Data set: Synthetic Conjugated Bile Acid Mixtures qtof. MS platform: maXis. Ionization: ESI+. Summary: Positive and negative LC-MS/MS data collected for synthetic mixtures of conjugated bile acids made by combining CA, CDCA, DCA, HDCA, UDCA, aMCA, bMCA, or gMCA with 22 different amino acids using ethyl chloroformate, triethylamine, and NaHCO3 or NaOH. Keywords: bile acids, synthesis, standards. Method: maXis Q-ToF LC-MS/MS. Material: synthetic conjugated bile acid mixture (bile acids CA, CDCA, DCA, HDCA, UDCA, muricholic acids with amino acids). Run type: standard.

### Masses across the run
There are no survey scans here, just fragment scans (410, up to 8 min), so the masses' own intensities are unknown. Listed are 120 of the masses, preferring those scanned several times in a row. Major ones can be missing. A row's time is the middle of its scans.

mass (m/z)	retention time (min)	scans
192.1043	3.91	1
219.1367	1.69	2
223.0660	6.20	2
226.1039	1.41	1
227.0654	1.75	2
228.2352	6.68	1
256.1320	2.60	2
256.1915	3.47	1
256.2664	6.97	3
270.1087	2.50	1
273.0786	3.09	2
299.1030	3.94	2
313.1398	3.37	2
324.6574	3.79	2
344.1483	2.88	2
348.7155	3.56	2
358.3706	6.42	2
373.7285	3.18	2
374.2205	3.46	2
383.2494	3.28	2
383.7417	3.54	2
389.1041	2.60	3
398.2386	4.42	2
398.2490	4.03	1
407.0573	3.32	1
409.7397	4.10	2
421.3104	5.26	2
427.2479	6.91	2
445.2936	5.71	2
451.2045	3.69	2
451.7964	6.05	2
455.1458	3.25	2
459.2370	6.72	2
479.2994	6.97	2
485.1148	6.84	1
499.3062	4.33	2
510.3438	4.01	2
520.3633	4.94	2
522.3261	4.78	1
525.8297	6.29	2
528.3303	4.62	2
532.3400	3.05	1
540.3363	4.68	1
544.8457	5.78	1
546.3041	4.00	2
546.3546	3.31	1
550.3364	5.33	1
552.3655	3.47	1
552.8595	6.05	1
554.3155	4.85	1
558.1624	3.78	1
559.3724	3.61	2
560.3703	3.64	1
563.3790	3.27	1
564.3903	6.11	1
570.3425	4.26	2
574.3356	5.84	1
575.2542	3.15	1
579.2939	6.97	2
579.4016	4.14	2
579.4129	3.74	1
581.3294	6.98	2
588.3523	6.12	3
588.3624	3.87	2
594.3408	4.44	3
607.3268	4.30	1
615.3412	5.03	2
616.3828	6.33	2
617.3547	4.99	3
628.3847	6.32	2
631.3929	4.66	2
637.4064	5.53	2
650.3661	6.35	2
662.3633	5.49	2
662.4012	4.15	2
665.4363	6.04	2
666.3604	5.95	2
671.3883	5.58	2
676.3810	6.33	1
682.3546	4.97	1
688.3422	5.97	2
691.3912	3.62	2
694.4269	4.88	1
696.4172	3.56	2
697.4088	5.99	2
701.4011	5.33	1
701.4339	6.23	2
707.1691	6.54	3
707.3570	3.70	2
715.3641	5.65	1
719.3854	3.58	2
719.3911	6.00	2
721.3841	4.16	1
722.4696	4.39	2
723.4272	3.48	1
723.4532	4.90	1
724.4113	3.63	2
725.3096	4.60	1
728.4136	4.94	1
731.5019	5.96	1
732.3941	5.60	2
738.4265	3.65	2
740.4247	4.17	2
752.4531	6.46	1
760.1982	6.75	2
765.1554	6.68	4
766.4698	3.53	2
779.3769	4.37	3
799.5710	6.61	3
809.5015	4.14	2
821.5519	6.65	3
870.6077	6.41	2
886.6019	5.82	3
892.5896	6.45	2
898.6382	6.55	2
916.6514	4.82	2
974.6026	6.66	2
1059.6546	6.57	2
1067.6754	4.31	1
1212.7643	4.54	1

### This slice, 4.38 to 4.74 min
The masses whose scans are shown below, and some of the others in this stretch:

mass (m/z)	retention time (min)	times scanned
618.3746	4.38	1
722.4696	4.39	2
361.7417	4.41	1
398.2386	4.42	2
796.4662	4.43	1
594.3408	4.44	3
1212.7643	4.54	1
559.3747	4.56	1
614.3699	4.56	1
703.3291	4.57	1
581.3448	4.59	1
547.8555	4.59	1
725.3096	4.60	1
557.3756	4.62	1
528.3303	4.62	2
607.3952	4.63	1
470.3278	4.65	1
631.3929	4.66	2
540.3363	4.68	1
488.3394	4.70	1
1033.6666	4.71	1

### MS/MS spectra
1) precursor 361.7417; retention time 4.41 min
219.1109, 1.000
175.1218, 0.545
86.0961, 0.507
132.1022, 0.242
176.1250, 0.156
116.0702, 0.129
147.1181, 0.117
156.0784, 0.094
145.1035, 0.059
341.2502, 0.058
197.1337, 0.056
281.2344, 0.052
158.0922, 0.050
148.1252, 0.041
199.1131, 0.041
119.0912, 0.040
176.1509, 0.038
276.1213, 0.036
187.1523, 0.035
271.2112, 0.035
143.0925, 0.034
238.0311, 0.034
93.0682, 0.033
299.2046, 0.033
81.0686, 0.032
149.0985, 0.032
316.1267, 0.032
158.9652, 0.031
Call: Small ions: 147.1181 C11H15+, 86.0961 C5H12N+. No formula scored well. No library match.

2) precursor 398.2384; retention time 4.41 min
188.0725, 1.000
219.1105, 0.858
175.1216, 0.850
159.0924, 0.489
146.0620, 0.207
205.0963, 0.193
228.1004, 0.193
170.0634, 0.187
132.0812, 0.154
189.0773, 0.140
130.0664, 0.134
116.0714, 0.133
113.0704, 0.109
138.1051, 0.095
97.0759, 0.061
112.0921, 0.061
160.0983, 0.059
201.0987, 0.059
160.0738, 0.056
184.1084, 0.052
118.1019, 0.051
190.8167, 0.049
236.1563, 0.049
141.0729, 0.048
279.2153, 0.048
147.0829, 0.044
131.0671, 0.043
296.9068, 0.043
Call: Small ions: 159.0924 C10H11N2+, 132.0812 C9H10N+, 130.0664 C9H8N+, 116.0714 C5H10NO2+, 97.0759 C5H9N2+. No formula scored well. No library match.

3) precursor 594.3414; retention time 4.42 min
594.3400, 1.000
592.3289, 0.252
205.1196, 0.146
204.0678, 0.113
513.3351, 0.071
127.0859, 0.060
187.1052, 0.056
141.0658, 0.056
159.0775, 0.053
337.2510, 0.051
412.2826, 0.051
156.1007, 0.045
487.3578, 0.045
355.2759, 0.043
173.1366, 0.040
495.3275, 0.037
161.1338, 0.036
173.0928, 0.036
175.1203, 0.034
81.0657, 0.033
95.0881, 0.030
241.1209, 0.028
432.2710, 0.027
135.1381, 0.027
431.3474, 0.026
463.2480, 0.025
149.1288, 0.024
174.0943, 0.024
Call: Ion formula C33H49NNaO7+; adduct and structure open. This scan alone may not settle the call.

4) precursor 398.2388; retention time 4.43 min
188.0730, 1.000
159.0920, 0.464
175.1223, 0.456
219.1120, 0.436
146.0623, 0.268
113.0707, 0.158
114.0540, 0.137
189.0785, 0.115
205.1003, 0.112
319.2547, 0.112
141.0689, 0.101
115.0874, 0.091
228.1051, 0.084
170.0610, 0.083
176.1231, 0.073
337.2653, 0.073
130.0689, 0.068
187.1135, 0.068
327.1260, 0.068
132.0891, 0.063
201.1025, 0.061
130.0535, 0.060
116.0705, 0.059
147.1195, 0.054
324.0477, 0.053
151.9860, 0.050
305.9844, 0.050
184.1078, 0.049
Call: Small ions: 159.0920 C10H11N2+, 116.0705 C5H10NO2+, 115.0874 C5H11N2O+. No formula scored well. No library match.

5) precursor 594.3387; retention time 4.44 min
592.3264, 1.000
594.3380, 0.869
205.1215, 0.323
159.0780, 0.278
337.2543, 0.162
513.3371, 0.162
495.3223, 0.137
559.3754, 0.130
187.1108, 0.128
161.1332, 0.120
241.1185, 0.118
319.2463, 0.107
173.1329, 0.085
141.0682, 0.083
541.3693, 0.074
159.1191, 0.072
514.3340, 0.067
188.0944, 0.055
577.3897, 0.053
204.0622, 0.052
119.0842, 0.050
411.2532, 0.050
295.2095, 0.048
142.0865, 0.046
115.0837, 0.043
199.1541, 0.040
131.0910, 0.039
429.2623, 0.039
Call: Small ions: 173.1329 C13H17+, 161.1332 C12H17+. No formula scored well. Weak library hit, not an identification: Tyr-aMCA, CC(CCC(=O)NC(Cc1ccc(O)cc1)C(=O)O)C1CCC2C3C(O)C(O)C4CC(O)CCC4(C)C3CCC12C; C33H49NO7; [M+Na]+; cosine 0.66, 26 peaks.

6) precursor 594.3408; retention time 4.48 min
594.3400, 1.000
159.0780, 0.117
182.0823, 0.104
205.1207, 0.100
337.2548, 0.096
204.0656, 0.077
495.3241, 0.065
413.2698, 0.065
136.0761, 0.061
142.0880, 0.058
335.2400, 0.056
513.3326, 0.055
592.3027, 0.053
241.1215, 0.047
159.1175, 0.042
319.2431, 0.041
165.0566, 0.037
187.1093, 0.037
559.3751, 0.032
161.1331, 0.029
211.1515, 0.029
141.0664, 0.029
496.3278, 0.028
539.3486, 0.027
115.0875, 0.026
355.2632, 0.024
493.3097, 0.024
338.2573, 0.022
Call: C33H49NNaO7+; most likely C33H49NO7 as [M+Na]+. No structure assigned. Likely class: Steroids and steroid derivatives.
Ranked candidates for C33H49NO7 [M+Na]+: Tyr-CA, CC(CCC(=O)NC(Cc1ccc(O)cc1)C(=O)O)C1CCC2C3C(O)CC4CC(O)CCC4(C)C3CC(O)C12C (0.16); Tyr-aMCA, CC(CCC(=O)NC(Cc1ccc(O)cc1)C(=O)O)C1CCC2C3C(O)C(O)C4CC(O)CCC4(C)C3CCC12C (in silico) (0.12); something else (0.72)
Fragment ions: m/z 136.0761 C8H10NO+; m/z 142.0880 C7H12NO2+; m/z 159.0780 C9H12NaO+; m/z 159.1175 C12H15+; m/z 161.1331 C12H17+; m/z 165.0566 C9H9O3+; m/z 182.0823 C9H12NO3+; m/z 187.1093 C11H16NaO+; m/z 204.0656 C11H10NO3+; m/z 205.1207 C11H18NaO2+; m/z 241.1215 C14H18NaO2+; m/z 335.2400 C24H31O+; m/z 337.2548 C24H33O+; m/z 495.3241 C27H45NO7+•; m/z 594.3400 precursor

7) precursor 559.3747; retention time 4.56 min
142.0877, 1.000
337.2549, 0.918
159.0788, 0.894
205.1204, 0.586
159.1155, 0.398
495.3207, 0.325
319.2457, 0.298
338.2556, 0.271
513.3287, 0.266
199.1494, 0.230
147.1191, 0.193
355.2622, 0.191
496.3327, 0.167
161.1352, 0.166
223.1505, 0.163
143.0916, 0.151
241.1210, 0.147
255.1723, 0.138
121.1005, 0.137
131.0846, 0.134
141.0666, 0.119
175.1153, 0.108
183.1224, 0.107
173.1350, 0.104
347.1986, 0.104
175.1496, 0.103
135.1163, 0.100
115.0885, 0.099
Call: Level 2: Lys-bMCA | C30H52N2O6 | [M+Na]+ | CC12CCC(O)CC1C(O)C(O)C1C3CCC(C(C)CCC(=O)NC(CCCCN)C(=O)O)C3(C)CCC12.
Fragment ions: m/z 141.0666 C6H9N2O2+; m/z 142.0877 C7H12NO2+; m/z 159.0788 C9H12NaO+; m/z 175.1496 C13H19+; m/z 199.1494 C15H19+; m/z 223.1505 C17H19+; m/z 347.1986 C19H27N2O4+

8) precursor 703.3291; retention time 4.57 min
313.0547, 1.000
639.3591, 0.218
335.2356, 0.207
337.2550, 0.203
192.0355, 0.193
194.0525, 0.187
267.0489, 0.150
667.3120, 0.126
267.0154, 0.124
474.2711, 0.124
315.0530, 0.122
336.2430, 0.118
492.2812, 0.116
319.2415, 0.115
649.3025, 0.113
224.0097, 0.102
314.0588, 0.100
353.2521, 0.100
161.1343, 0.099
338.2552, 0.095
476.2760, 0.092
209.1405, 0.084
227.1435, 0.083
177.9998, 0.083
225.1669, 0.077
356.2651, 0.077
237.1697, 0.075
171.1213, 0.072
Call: Precursor loses 2 H2O to 667.3120, 3 H2O to 649.3025. Small ions: 161.1343 C12H17+. No formula scored well. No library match.

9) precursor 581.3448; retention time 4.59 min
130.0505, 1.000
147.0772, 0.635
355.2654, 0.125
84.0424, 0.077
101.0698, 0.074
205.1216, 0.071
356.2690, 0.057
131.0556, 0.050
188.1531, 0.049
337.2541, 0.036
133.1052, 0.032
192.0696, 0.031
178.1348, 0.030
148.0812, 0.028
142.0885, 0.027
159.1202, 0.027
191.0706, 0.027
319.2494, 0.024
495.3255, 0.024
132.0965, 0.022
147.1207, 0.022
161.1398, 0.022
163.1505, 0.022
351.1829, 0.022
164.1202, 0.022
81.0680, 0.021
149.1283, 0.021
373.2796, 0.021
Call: Best ion formula, uncertain: C30H49N2O9+.
Fragment ions: m/z 130.0505 C5H8NO3+; m/z 147.0772 C5H11N2O3+; m/z 355.2654 C24H35O2+

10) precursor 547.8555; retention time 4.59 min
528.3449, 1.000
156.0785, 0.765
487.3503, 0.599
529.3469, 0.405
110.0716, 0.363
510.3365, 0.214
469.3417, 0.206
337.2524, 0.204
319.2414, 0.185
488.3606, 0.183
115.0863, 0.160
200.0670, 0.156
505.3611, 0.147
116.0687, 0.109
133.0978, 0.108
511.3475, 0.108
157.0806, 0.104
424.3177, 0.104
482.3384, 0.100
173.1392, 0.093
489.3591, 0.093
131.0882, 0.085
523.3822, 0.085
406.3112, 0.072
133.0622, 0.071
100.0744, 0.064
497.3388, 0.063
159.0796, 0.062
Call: Small ions: 133.0978 C5H13N2O2+, 115.0863 C5H11N2O+, 110.0716 C5H8N3+. No formula scored well. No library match.

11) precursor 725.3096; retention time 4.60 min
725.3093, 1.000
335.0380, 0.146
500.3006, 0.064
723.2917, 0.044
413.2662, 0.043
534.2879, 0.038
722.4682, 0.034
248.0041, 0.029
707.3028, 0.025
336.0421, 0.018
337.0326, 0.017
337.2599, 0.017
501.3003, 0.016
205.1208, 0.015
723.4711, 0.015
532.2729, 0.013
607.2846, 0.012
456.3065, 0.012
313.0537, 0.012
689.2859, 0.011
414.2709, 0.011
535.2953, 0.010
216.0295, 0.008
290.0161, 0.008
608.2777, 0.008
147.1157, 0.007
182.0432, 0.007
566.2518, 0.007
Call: Precursor loses H2O to 707.3028. Formula candidates: C41H45N2O10+, score 0.09. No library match.

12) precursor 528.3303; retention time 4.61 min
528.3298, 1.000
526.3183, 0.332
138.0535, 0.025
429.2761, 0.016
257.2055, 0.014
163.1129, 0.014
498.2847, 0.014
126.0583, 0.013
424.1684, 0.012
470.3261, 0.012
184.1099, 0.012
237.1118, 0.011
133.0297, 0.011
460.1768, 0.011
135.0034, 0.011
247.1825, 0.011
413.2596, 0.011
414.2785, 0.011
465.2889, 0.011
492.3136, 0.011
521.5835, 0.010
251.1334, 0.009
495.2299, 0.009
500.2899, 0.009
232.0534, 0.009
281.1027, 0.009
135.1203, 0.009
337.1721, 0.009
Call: Best ion formula, uncertain: C29H47NNaO6+.

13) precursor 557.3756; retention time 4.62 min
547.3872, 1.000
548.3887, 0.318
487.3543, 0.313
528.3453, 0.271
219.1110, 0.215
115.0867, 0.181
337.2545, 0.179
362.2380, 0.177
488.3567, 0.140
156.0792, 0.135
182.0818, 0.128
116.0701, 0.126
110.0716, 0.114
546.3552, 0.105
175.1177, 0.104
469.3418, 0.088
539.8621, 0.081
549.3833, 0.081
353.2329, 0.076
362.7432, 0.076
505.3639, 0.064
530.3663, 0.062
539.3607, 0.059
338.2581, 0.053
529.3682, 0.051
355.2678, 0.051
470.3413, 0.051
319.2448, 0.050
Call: Small ions: 115.0867 C5H11N2O+, 110.0716 C5H8N3+. No formula scored well. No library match.

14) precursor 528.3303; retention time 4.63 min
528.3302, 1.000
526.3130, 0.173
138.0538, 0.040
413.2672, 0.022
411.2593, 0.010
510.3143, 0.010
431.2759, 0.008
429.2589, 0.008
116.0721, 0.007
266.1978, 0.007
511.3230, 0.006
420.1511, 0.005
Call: Best ion formula, uncertain: C29H47NNaO6+.

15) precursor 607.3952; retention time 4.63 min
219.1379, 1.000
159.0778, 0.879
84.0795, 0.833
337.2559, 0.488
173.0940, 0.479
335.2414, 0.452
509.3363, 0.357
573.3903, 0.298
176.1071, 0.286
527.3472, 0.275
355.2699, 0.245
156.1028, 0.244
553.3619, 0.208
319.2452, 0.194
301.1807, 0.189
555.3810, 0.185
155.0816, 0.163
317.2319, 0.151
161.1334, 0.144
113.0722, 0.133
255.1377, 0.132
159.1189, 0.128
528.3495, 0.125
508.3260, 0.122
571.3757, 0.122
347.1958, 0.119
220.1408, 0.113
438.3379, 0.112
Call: Precursor loses 2 H2O to 571.3757. Small ions: 161.1334 C12H17+, 113.0722 C5H9N2O+. No formula scored well. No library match.

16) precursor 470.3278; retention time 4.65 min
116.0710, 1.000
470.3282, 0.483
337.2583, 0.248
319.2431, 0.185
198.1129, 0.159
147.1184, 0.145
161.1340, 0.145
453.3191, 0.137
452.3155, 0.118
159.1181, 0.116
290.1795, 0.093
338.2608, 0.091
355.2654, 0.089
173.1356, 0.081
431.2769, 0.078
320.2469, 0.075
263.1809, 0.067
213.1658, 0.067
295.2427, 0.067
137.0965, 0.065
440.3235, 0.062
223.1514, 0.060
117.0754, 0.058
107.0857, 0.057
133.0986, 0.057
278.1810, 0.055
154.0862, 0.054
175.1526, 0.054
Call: Ion formula C29H44NO4+; adduct and structure open. Likely class: Steroids and steroid derivatives.
Fragment ions: m/z 107.0857 C8H11+; m/z 116.0710 C5H10NO2+; m/z 137.0965 C9H13O+; m/z 147.1184 C11H15+; m/z 154.0862 C8H12NO2+; m/z 159.1181 C12H15+; m/z 161.1340 C12H17+; m/z 198.1129 C10H16NO3+; m/z 213.1658 C16H21+; m/z 263.1809 C20H23+; m/z 295.2427 C22H31+; m/z 319.2431 C24H31+; m/z 355.2654 C24H35O2+; m/z 470.3282 precursor

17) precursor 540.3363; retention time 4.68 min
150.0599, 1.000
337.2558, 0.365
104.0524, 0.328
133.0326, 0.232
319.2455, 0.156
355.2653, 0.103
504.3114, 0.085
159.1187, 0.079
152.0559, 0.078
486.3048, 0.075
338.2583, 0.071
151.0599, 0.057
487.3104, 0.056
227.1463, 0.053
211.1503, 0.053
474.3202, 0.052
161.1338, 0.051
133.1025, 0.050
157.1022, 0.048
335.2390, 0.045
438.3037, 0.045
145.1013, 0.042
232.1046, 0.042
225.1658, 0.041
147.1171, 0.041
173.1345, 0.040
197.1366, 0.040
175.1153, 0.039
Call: C29H50NO6S+; most likely C29H49NO6S as [M+H]+. No structure assigned. Likely class: Steroids and steroid derivatives.
Fragment ions: m/z 104.0524 C4H10NS+; m/z 133.0326 C5H9O2S+; m/z 133.1025 C10H13+; m/z 145.1013 C11H13+; m/z 147.1171 C11H15+; m/z 150.0599 C5H12NO2S+; m/z 152.0559 C4H10NO5+; m/z 157.1022 C12H13+; m/z 159.1187 C12H15+; m/z 161.1338 C12H17+; m/z 173.1345 C13H17+; m/z 197.1366 C12H21S+; m/z 211.1503 C16H19+; m/z 225.1658 C17H21+; m/z 319.2455 C21H35S+; m/z 337.2558 C21H37OS+; m/z 355.2653 C24H35O2+; m/z 486.3048 C29H44NO3S+ loss of 3 H2O; m/z 487.3104 C26H47O6S+ loss of C3H3N

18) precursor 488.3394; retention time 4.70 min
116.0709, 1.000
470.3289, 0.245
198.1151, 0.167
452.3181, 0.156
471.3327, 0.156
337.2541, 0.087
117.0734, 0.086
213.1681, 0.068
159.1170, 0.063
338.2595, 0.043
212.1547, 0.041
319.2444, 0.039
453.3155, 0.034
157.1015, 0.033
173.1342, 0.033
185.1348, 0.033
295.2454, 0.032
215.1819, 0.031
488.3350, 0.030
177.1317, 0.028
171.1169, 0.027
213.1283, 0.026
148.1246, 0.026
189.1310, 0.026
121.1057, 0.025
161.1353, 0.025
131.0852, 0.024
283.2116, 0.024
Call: Ion formula C29H46NO5+; adduct and structure open. Likely class: Steroids and steroid derivatives.
Fragment ions: m/z 116.0709 C5H10NO2+; m/z 159.1170 C12H15+; m/z 337.2541 C24H33O+; m/z 452.3181 C29H42NO3+ loss of 2 H2O; m/z 470.3289 C29H44NO4+ loss of H2O; m/z 488.3350 precursor

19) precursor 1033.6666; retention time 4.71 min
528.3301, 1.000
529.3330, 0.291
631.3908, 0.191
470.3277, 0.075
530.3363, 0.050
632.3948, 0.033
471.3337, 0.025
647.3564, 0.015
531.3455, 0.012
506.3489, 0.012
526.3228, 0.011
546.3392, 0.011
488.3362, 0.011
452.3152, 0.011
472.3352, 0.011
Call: Best ion formula, uncertain: C58H94N2NaO12+. Some main peaks are unassigned, so the spectrum may be mixed.

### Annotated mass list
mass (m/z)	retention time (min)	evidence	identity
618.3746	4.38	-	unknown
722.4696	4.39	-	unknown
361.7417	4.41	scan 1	unknown
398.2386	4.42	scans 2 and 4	unknown
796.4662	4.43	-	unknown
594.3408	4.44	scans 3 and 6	probably C33H49NO7 [M+Na]+
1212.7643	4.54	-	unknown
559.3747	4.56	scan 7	putatively Lys-bMCA, C30H52N2O6 [M+Na]+
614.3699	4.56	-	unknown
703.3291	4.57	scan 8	unknown
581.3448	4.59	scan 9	tentatively C30H49N2O9+
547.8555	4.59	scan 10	unknown
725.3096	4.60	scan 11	unknown
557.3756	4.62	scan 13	unknown
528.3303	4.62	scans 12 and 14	tentatively C29H47NNaO6+
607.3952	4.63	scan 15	unknown
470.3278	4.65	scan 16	C29H44NO4+
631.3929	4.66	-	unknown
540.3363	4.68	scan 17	probably C29H49NO6S [M+H]+
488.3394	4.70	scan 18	C29H46NO5+
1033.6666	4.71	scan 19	tentatively C58H94N2NaO12+ (the spectrum may be mixed)